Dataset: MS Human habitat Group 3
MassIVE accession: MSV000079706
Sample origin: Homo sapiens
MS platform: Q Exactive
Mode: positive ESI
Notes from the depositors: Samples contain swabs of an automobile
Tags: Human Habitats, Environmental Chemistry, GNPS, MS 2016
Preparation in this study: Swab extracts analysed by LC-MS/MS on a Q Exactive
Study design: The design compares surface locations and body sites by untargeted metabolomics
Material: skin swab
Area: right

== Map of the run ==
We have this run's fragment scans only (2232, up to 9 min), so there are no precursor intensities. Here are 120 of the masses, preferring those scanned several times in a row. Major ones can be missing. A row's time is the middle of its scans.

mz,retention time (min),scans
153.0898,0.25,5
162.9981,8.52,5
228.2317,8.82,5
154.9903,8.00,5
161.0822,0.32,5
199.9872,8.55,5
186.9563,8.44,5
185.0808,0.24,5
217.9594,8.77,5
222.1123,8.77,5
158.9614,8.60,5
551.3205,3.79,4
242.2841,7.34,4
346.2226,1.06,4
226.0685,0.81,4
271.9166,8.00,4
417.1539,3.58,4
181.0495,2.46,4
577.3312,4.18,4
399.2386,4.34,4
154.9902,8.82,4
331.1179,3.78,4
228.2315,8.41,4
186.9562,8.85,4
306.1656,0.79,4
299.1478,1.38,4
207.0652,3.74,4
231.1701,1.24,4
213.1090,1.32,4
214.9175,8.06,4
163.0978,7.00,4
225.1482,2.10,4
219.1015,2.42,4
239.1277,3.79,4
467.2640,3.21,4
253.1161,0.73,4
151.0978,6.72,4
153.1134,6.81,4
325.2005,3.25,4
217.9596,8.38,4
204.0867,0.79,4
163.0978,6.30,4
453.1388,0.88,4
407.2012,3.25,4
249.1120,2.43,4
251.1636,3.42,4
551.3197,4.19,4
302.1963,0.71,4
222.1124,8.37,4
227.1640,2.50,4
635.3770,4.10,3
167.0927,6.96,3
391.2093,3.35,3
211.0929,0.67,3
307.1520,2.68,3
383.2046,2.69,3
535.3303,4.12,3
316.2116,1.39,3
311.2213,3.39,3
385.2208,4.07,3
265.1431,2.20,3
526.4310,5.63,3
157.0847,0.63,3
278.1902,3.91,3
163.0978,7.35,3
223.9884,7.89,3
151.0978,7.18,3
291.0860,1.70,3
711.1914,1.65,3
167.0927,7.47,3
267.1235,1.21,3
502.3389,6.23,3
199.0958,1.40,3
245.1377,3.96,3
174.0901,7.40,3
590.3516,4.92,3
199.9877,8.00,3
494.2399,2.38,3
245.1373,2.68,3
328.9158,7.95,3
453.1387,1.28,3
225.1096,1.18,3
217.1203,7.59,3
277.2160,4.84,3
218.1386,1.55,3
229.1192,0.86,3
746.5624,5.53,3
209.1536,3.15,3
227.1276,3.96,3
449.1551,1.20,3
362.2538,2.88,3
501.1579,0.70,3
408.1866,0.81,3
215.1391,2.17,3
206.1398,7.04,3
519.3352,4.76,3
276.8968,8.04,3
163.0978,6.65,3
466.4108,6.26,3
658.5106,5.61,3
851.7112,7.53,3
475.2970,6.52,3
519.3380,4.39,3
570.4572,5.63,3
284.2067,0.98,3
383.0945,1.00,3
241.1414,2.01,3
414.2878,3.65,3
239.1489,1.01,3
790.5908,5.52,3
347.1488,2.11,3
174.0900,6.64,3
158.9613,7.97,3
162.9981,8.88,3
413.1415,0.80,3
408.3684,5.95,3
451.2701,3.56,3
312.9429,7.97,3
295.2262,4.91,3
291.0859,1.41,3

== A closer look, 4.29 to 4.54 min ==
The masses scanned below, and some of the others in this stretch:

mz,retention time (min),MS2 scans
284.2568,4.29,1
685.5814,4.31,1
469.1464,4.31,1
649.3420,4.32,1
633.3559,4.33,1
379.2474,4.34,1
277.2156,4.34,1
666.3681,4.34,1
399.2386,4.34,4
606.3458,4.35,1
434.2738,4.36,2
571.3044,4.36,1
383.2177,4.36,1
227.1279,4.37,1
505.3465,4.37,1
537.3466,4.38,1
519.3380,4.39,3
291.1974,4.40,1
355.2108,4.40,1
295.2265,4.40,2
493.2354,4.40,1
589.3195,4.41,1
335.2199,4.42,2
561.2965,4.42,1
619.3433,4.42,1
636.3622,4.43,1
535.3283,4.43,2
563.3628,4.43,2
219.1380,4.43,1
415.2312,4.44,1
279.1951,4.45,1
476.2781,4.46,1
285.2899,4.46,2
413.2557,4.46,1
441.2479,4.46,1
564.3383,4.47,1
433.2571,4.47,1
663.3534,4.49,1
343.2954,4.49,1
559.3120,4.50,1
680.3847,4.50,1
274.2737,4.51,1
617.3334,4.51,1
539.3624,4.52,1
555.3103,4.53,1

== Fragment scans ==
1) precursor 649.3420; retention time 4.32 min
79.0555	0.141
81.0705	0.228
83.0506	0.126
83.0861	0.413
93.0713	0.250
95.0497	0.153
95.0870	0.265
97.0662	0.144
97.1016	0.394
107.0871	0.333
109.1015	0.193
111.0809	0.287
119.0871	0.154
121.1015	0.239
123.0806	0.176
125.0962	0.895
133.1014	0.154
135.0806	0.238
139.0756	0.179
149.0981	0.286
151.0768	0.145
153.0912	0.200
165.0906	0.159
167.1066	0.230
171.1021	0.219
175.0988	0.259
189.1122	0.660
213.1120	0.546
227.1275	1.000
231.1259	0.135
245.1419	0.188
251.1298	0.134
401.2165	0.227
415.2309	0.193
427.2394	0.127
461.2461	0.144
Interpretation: Ion formula probably C31H53O14+. Another ion of the same compound would help confirm this. (p = 0.77).
Annotated peaks:
- m/z 401.2165 C20H33O8+
- m/z 227.1275 C12H19O4+
- m/z 213.1120 C11H17O4+
- m/z 189.1122 C9H17O4+
- m/z 171.1021 C9H15O3+
- m/z 167.1066 C10H15O2+
- m/z 165.0906 C10H13O2+
- m/z 153.0912 C9H13O2+
- m/z 139.0756 C8H11O2+
- m/z 133.1014 C10H13+
- m/z 111.0809 C7H11O+
- m/z 109.1015 C8H13+
- m/z 97.1016 C7H13+
- m/z 95.0497 C6H7O+
- m/z 83.0861 C6H11+
- m/z 81.0705 C6H9+

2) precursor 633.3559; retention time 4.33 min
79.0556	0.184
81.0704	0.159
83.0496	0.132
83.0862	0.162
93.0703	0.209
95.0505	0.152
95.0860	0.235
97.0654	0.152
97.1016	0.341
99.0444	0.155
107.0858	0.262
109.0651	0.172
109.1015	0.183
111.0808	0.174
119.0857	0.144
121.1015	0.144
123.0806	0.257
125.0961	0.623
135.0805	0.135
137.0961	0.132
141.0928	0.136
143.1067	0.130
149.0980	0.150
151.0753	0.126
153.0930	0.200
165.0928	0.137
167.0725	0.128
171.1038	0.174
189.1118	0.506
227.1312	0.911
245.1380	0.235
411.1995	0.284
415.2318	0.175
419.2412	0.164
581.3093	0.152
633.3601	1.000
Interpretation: Fragments with one fitting formula: 143.1067 C8H15O2+, 137.0961 C9H13O+, 119.0857 C9H11+, 111.0808 C7H11O+, 109.1015 C8H13+, 109.0651 C7H9O+, 107.0858 C8H11+, 99.0444 C5H7O2+, 97.1016 C7H13+, 97.0654 C6H9O+, 95.0860 C7H11+, 93.0703 C7H9+, 83.0862 C6H11+, 83.0496 C5H7O+, 81.0704 C6H9+.

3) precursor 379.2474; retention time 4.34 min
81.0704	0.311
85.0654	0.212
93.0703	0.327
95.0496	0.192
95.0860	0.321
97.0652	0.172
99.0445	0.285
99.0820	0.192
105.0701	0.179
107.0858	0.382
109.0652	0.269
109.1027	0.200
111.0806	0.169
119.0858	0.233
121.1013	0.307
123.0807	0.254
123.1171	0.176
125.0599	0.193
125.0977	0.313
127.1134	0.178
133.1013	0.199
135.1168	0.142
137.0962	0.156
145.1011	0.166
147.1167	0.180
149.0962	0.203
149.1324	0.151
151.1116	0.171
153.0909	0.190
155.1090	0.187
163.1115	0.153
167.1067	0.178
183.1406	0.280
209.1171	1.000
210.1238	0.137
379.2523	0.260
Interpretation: Ion C22H35O5+, likely [M+H]+ of C22H34O5; structure open. (p = 0.76).
Annotated peaks:
- m/z 379.2523 C22H35O5+ precursor
- m/z 209.1171 C12H17O3+
- m/z 167.1067 C10H15O2+
- m/z 163.1115 C11H15O+
- m/z 153.0909 C9H13O2+
- m/z 151.1116 C10H15O+
- m/z 149.1324 C11H17+
- m/z 149.0962 C10H13O+
- m/z 147.1167 C11H15+
- m/z 145.1011 C11H13+
- m/z 137.0962 C9H13O+
- m/z 135.1168 C10H15+
- m/z 133.1013 C10H13+
- m/z 125.0599 C7H9O2+
- m/z 123.1171 C9H15+
- m/z 119.0858 C9H11+
- m/z 111.0806 C7H11O+
- m/z 109.0652 C7H9O+
- m/z 107.0858 C8H11+
- m/z 105.0701 C8H9+
- m/z 99.0445 C5H7O2+
- m/z 97.0652 C6H9O+
- m/z 95.0860 C7H11+
- m/z 95.0496 C6H7O+
- m/z 93.0703 C7H9+
- m/z 85.0654 C5H9O+
- m/z 81.0704 C6H9+

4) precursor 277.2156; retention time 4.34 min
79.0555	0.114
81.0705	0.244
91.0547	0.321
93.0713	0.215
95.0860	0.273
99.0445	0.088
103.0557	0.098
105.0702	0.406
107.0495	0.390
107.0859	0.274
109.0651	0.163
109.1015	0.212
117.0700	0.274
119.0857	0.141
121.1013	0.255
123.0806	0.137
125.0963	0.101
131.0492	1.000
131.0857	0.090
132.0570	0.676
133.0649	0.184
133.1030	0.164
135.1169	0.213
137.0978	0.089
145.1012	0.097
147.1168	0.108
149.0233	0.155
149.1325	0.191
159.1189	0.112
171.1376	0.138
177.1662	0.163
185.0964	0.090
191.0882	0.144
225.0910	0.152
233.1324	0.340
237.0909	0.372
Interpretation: Composition C18H29O2+; not identified further. (p = 1.00).
Annotated peaks:
- m/z 171.1376 C10H19O2+
- m/z 149.1325 C11H17+
- m/z 147.1168 C11H15+
- m/z 145.1012 C11H13+
- m/z 135.1169 C10H15+
- m/z 133.0649 C9H9O+
- m/z 132.0570 C9H8O+•
- m/z 131.0857 C10H11+
- m/z 131.0492 C9H7O+
- m/z 119.0857 C9H11+
- m/z 117.0700 C9H9+
- m/z 109.1015 C8H13+
- m/z 109.0651 C7H9O+
- m/z 107.0859 C8H11+
- m/z 107.0495 C7H7O+
- m/z 105.0702 C8H9+
- m/z 99.0445 C5H7O2+
- m/z 95.0860 C7H11+
- m/z 91.0547 C7H7+
- m/z 81.0705 C6H9+

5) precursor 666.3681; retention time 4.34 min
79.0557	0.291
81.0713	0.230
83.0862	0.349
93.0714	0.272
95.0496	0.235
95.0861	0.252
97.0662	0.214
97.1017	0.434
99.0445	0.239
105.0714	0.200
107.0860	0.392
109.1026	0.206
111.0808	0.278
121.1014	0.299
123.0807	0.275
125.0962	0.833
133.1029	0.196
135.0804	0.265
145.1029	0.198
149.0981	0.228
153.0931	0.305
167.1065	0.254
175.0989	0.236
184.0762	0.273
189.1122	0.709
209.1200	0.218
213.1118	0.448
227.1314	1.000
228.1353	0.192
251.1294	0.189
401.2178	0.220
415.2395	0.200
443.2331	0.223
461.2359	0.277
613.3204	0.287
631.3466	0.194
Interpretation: Ion formula probably C31H56NO14+. (p = 0.79).
Annotated peaks:
- m/z 613.3204 C31H49O12+ (loss of 2 H2O + NH3)
- m/z 401.2178 C20H33O8+
- m/z 227.1314 C15H17NO+•
- m/z 213.1118 C11H17O4+
- m/z 209.1200 C15H15N+•
- m/z 189.1122 C9H17O4+
- m/z 184.0762 C12H10NO+
- m/z 175.0989 C11H13NO+•
- m/z 167.1065 C10H15O2+
- m/z 111.0808 C7H11O+
- m/z 107.0860 C8H11+
- m/z 99.0445 C5H7O2+
- m/z 97.1017 C7H13+
- m/z 95.0861 C7H11+
- m/z 95.0496 C6H7O+
- m/z 83.0862 C6H11+

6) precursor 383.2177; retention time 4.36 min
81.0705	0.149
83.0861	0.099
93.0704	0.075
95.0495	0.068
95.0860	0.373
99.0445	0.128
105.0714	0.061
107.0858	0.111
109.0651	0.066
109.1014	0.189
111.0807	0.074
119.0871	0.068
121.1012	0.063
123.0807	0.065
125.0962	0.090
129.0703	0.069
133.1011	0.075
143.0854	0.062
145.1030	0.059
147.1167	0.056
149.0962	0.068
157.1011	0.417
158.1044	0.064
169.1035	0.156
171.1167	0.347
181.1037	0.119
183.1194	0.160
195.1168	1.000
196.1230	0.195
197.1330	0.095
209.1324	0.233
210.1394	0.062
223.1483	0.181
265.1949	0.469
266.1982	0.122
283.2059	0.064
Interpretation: Fragments with one fitting formula: 171.1167 C13H15+, 157.1011 C12H13+, 149.0962 C10H13O+, 147.1167 C11H15+, 143.0854 C11H11+, 133.1011 C10H13+, 129.0703 C10H9+, 111.0807 C7H11O+, 109.1014 C8H13+, 109.0651 C7H9O+, 107.0858 C8H11+, 99.0445 C5H7O2+, 95.0860 C7H11+, 95.0495 C6H7O+, 93.0704 C7H9+, 83.0861 C6H11+, 81.0705 C6H9+.

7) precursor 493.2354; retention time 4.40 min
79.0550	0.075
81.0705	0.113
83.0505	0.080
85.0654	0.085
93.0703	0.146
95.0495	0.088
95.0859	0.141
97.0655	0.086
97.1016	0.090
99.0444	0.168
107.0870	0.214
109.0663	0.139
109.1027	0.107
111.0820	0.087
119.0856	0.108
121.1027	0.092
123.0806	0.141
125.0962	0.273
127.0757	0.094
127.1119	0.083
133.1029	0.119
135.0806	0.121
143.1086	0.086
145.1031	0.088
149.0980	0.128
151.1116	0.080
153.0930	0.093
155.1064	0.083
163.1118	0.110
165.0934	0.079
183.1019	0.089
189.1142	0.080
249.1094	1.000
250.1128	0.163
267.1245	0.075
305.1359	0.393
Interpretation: Fragments with one fitting formula: 163.1118 C11H15O+, 127.1119 C8H15O+, 127.0757 C7H11O2+, 119.0856 C9H11+, 99.0444 C5H7O2+, 97.1016 C7H13+, 97.0655 C6H9O+, 95.0859 C7H11+, 95.0495 C6H7O+, 93.0703 C7H9+, 85.0654 C5H9O+, 81.0705 C6H9+.

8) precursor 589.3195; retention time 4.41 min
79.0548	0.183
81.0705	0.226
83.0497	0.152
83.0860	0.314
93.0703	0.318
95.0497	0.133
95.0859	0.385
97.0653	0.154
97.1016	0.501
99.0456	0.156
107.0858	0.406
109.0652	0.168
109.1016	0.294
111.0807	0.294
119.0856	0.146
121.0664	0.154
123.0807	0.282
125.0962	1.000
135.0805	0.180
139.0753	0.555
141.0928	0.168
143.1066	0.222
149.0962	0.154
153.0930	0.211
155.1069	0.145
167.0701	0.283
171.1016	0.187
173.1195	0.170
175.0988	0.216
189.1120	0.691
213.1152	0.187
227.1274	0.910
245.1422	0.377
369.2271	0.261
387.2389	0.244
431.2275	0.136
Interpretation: Ion formula probably C29H49O12+. Another ion of the same compound would help confirm this. (p = 0.60).
Annotated peaks:
- m/z 431.2275 C21H35O9+
- m/z 387.2389 C20H35O7+
- m/z 369.2271 C20H33O6+
- m/z 227.1274 C12H19O4+
- m/z 189.1120 C9H17O4+
- m/z 171.1016 C9H15O3+
- m/z 167.0701 C9H11O3+
- m/z 155.1069 C9H15O2+
- m/z 149.0962 C10H13O+
- m/z 143.1066 C8H15O2+
- m/z 139.0753 C8H11O2+
- m/z 119.0856 C9H11+
- m/z 111.0807 C7H11O+
- m/z 109.1016 C8H13+
- m/z 109.0652 C7H9O+
- m/z 107.0858 C8H11+
- m/z 97.1016 C7H13+
- m/z 97.0653 C6H9O+
- m/z 95.0859 C7H11+
- m/z 95.0497 C6H7O+
- m/z 93.0703 C7H9+
- m/z 83.0860 C6H11+
- m/z 83.0497 C5H7O+
- m/z 81.0705 C6H9+
- m/z 79.0548 C6H7+

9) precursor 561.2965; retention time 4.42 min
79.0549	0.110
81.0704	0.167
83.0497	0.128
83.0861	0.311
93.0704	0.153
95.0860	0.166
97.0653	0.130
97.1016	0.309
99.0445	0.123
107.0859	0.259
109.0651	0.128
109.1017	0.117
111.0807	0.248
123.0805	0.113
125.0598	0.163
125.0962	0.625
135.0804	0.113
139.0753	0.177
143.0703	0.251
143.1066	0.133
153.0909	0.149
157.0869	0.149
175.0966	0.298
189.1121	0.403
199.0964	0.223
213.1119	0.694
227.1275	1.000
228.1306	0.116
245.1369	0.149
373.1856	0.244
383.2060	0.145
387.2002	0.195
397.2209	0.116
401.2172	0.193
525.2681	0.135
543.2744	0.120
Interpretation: Fragments with one fitting formula: 143.1066 C8H15O2+, 143.0703 C7H11O3+, 125.0598 C7H9O2+, 111.0807 C7H11O+, 109.1017 C8H13+, 109.0651 C7H9O+, 107.0859 C8H11+, 99.0445 C5H7O2+, 97.1016 C7H13+, 97.0653 C6H9O+, 95.0860 C7H11+, 93.0704 C7H9+, 83.0861 C6H11+, 83.0497 C5H7O+, 81.0704 C6H9+, 79.0549 C6H7+.

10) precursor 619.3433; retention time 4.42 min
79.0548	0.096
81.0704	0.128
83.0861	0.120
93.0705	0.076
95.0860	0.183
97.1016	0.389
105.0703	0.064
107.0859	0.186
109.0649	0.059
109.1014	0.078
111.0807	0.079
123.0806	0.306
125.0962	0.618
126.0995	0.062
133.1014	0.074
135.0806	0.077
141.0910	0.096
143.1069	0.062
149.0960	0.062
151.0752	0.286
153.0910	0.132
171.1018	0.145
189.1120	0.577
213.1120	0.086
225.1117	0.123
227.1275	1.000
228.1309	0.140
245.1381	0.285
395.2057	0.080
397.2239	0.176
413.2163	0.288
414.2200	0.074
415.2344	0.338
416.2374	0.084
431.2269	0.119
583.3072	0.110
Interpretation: Ion formula probably C29H51N2O12+. Another ion of the same compound would help confirm this. (p = 0.73).
Annotated peaks:
- m/z 431.2269 C21H35O9+
- m/z 415.2344 C21H35O8+
- m/z 413.2163 C21H33O8+
- m/z 397.2239 C21H33O7+
- m/z 395.2057 C21H31O7+
- m/z 245.1381 C12H21O5+
- m/z 227.1275 C12H19O4+
- m/z 225.1117 C12H17O4+
- m/z 213.1120 C11H17O4+
- m/z 189.1120 C9H17O4+
- m/z 171.1018 C9H15O3+
- m/z 153.0910 C9H13O2+
- m/z 151.0752 C9H11O2+
- m/z 149.0960 C10H13O+
- m/z 143.1069 C8H15O2+
- m/z 141.0910 C8H13O2+
- m/z 133.1014 C10H13+
- m/z 111.0807 C7H11O+
- m/z 109.1014 C8H13+
- m/z 109.0649 C7H9O+
- m/z 107.0859 C8H11+
- m/z 105.0703 C8H9+
- m/z 97.1016 C7H13+
- m/z 95.0860 C7H11+
- m/z 93.0705 C7H9+
- m/z 83.0861 C6H11+
- m/z 81.0704 C6H9+
- m/z 79.0548 C6H7+

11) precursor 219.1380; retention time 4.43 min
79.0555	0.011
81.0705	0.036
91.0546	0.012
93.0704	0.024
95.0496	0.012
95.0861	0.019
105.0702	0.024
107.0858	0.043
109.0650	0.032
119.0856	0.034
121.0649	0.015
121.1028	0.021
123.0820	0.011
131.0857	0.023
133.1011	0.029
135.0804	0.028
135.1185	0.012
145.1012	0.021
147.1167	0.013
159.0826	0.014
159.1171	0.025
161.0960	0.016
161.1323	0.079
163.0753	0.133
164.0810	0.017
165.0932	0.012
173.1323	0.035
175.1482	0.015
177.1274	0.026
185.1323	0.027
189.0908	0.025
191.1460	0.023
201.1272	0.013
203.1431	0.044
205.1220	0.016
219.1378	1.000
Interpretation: Composition C14H19O2+; not identified further. (p = 0.99).
Annotated peaks:
- m/z 219.1378 C14H19O2+ precursor
- m/z 205.1220 C13H17O2+ (loss of CH2)
- m/z 201.1272 C14H17O+ (loss of H2O)
- m/z 189.0908 C12H13O2+ (loss of C2H6)
- m/z 177.1274 C12H17O+ (loss of C2H2O)
- m/z 175.1482 C13H19+ (loss of CO2)
- m/z 173.1323 C13H17+ (loss of CH2O2)
- m/z 163.0753 C10H11O2+ (loss of C4H8)
- m/z 161.1323 C12H17+ (loss of C2H2O2)
- m/z 161.0960 C11H13O+ (loss of C3H6O)
- m/z 159.1171 C12H15+ (loss of C2H4O2)
- m/z 147.1167 C11H15+ (loss of C3H4O2)
- m/z 145.1012 C11H13+ (loss of C3H6O2)
- m/z 133.1011 C10H13+ (loss of C4H6O2)
- m/z 131.0857 C10H11+ (loss of C4H8O2)
- m/z 121.0649 C8H9O+ (loss of C6H10O)
- m/z 119.0856 C9H11+
- m/z 109.0650 C7H9O+
- m/z 107.0858 C8H11+
- m/z 105.0702 C8H9+
- m/z 95.0861 C7H11+
- m/z 95.0496 C6H7O+
- m/z 93.0704 C7H9+
- m/z 91.0546 C7H7+
- m/z 81.0705 C6H9+

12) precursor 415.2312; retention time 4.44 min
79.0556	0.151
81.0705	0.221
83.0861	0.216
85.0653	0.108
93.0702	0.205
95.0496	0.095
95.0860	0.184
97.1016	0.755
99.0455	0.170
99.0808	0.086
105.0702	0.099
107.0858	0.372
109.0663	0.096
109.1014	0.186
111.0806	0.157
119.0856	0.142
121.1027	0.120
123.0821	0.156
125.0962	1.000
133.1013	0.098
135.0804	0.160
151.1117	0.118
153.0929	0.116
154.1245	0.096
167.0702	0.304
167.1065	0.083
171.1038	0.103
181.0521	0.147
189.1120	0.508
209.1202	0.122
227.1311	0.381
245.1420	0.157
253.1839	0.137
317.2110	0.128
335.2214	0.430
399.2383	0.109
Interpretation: Ion formula probably C21H35O8+. This scan alone may not settle the call. (p = 0.89).
Annotated peaks:
- m/z 335.2214 C20H31O4+ (loss of CH4O4)
- m/z 317.2110 C20H29O3+
- m/z 189.1120 C9H17O4+
- m/z 167.1065 C10H15O2+
- m/z 167.0702 C9H11O3+
- m/z 151.1117 C10H15O+
- m/z 133.1013 C10H13+
- m/z 119.0856 C9H11+
- m/z 111.0806 C7H11O+
- m/z 109.1014 C8H13+
- m/z 107.0858 C8H11+
- m/z 105.0702 C8H9+
- m/z 99.0808 C6H11O+
- m/z 97.1016 C7H13+
- m/z 95.0860 C7H11+
- m/z 95.0496 C6H7O+
- m/z 93.0702 C7H9+
- m/z 85.0653 C5H9O+
- m/z 83.0861 C6H11+
- m/z 81.0705 C6H9+

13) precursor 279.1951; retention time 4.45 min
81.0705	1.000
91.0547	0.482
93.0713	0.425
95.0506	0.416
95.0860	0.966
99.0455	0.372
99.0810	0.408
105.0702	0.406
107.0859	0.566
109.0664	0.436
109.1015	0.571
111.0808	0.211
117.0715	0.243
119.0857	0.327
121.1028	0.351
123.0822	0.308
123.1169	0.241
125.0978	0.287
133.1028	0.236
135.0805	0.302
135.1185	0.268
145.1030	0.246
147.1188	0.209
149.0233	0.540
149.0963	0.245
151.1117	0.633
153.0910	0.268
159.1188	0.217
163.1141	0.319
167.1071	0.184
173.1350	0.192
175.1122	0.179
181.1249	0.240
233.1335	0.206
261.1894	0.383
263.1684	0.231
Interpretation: Fragments with one fitting formula: 167.1071 C10H15O2+, 151.1117 C10H15O+, 149.0963 C10H13O+, 123.1169 C9H15+, 119.0857 C9H11+, 111.0808 C7H11O+, 109.1015 C8H13+, 107.0859 C8H11+, 105.0702 C8H9+, 99.0810 C6H11O+, 95.0860 C7H11+, 91.0547 C7H7+, 81.0705 C6H9+. Commonly read as 91.0547 (benzyl or tropylium), though other structures fit. Tentative formulas, best first: C17H27O3+ 0.35.

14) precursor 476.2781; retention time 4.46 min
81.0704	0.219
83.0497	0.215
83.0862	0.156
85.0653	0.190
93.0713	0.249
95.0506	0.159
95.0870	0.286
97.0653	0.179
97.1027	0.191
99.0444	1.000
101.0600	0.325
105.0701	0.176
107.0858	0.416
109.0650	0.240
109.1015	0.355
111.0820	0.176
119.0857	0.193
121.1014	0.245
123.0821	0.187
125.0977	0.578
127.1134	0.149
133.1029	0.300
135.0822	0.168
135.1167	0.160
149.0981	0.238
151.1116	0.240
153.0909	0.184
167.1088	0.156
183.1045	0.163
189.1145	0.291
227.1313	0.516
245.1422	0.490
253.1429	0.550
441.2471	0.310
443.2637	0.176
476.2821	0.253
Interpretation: Fragments with one fitting formula: 151.1116 C10H15O+, 135.1167 C10H15+, 119.0857 C9H11+, 109.1015 C8H13+, 109.0650 C7H9O+, 107.0858 C8H11+, 105.0701 C8H9+, 101.0600 C5H9O2+, 99.0444 C5H7O2+, 97.0653 C6H9O+, 85.0653 C5H9O+, 83.0862 C6H11+, 83.0497 C5H7O+, 81.0704 C6H9+.

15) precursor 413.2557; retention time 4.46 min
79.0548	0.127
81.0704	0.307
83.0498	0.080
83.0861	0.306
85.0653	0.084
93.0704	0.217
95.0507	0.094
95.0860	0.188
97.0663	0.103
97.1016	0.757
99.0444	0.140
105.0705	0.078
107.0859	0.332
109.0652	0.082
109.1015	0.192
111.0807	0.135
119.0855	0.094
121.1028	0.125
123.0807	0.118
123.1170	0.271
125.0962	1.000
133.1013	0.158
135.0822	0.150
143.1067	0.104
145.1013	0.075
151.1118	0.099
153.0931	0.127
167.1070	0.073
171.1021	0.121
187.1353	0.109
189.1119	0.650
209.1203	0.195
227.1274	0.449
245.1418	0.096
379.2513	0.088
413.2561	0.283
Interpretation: Ion formula probably C22H37O7+. (p = 0.64).
Annotated peaks:
- m/z 413.2561 C22H37O7+ precursor
- m/z 227.1274 C12H19O4+
- m/z 189.1119 C9H17O4+
- m/z 171.1021 C9H15O3+
- m/z 167.1070 C10H15O2+
- m/z 151.1118 C10H15O+
- m/z 145.1013 C11H13+
- m/z 143.1067 C8H15O2+
- m/z 133.1013 C10H13+
- m/z 123.1170 C9H15+
- m/z 119.0855 C9H11+
- m/z 111.0807 C7H11O+
- m/z 109.1015 C8H13+
- m/z 109.0652 C7H9O+
- m/z 107.0859 C8H11+
- m/z 105.0705 C8H9+
- m/z 99.0444 C5H7O2+
- m/z 97.1016 C7H13+
- m/z 95.0860 C7H11+
- m/z 93.0704 C7H9+
- m/z 85.0653 C5H9O+
- m/z 83.0861 C6H11+
- m/z 83.0498 C5H7O+
- m/z 81.0704 C6H9+
- m/z 79.0548 C6H7+

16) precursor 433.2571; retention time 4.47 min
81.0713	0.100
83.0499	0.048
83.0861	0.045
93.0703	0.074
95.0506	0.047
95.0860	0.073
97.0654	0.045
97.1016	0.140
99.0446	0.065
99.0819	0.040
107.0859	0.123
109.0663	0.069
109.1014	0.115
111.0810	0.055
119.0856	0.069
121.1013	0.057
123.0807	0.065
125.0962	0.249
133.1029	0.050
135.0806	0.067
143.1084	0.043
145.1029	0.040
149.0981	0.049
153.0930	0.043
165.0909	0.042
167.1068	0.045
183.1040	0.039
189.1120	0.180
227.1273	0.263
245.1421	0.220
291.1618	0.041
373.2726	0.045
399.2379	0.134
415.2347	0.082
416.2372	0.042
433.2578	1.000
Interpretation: Fragments with one fitting formula: 119.0856 C9H11+, 111.0810 C7H11O+, 109.1014 C8H13+, 107.0859 C8H11+, 99.0446 C5H7O2+, 97.1016 C7H13+, 97.0654 C6H9O+, 95.0860 C7H11+, 93.0703 C7H9+, 83.0861 C6H11+, 83.0499 C5H7O+.

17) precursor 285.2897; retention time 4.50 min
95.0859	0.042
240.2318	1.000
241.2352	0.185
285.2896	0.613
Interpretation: [M+H]+ of C17H36N2O; probably N-[3-(Dimethylamino)propyl]dodecanamide, CCCCCCCCCCCC(=O)NCCCN(C)C or a near isomer. (p = 0.88). Class: Fatty Acyls.
Annotated peaks:
- m/z 285.2896 C17H37N2O+ precursor
- m/z 240.2318 C15H30NO+ (loss of C2H7N)
- m/z 95.0859 C7H11+

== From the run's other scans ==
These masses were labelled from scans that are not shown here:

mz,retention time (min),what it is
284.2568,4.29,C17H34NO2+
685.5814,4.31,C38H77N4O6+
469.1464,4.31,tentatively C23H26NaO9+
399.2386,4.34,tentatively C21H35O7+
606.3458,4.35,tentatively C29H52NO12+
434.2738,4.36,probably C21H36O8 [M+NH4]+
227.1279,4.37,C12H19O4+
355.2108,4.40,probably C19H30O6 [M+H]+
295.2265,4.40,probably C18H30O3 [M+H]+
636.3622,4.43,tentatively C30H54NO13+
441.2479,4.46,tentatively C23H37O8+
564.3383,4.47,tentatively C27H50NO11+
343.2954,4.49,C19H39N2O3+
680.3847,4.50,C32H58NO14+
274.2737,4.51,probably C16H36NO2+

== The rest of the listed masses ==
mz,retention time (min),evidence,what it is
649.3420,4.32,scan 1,tentatively C31H53O14+
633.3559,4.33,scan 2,not assigned
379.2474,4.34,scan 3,probably C22H34O5 [M+H]+
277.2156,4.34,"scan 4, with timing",probably [M+H-H2O]+ of the molecule that gives 295.2265 (C18H30O3)
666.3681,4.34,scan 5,tentatively C31H56NO14+
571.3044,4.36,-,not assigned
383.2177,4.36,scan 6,not assigned
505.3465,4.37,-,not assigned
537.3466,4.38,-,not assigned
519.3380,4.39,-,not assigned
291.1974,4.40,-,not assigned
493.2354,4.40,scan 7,not assigned
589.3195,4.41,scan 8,tentatively C29H49O12+
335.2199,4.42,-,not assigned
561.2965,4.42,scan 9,not assigned
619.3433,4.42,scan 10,tentatively C29H51N2O12+
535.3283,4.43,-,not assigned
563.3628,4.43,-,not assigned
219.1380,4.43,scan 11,C14H19O2+
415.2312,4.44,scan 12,tentatively C21H35O8+
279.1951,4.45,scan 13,not assigned
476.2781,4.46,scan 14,not assigned
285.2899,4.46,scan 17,"likely N-[3-(Dimethylamino)propyl]dodecanamide or an isomer, C17H36N2O [M+H]+, usually a lab contaminant"
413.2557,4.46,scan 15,tentatively C22H37O7+
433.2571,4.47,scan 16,not assigned
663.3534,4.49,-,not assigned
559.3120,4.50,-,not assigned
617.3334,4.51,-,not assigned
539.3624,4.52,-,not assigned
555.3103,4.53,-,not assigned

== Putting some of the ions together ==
- At 4.40 min, 2 masses probably come from one molecule, C18H30O3: 295.2265 [M+H]+ and 277.2156 [M+H-H2O]+.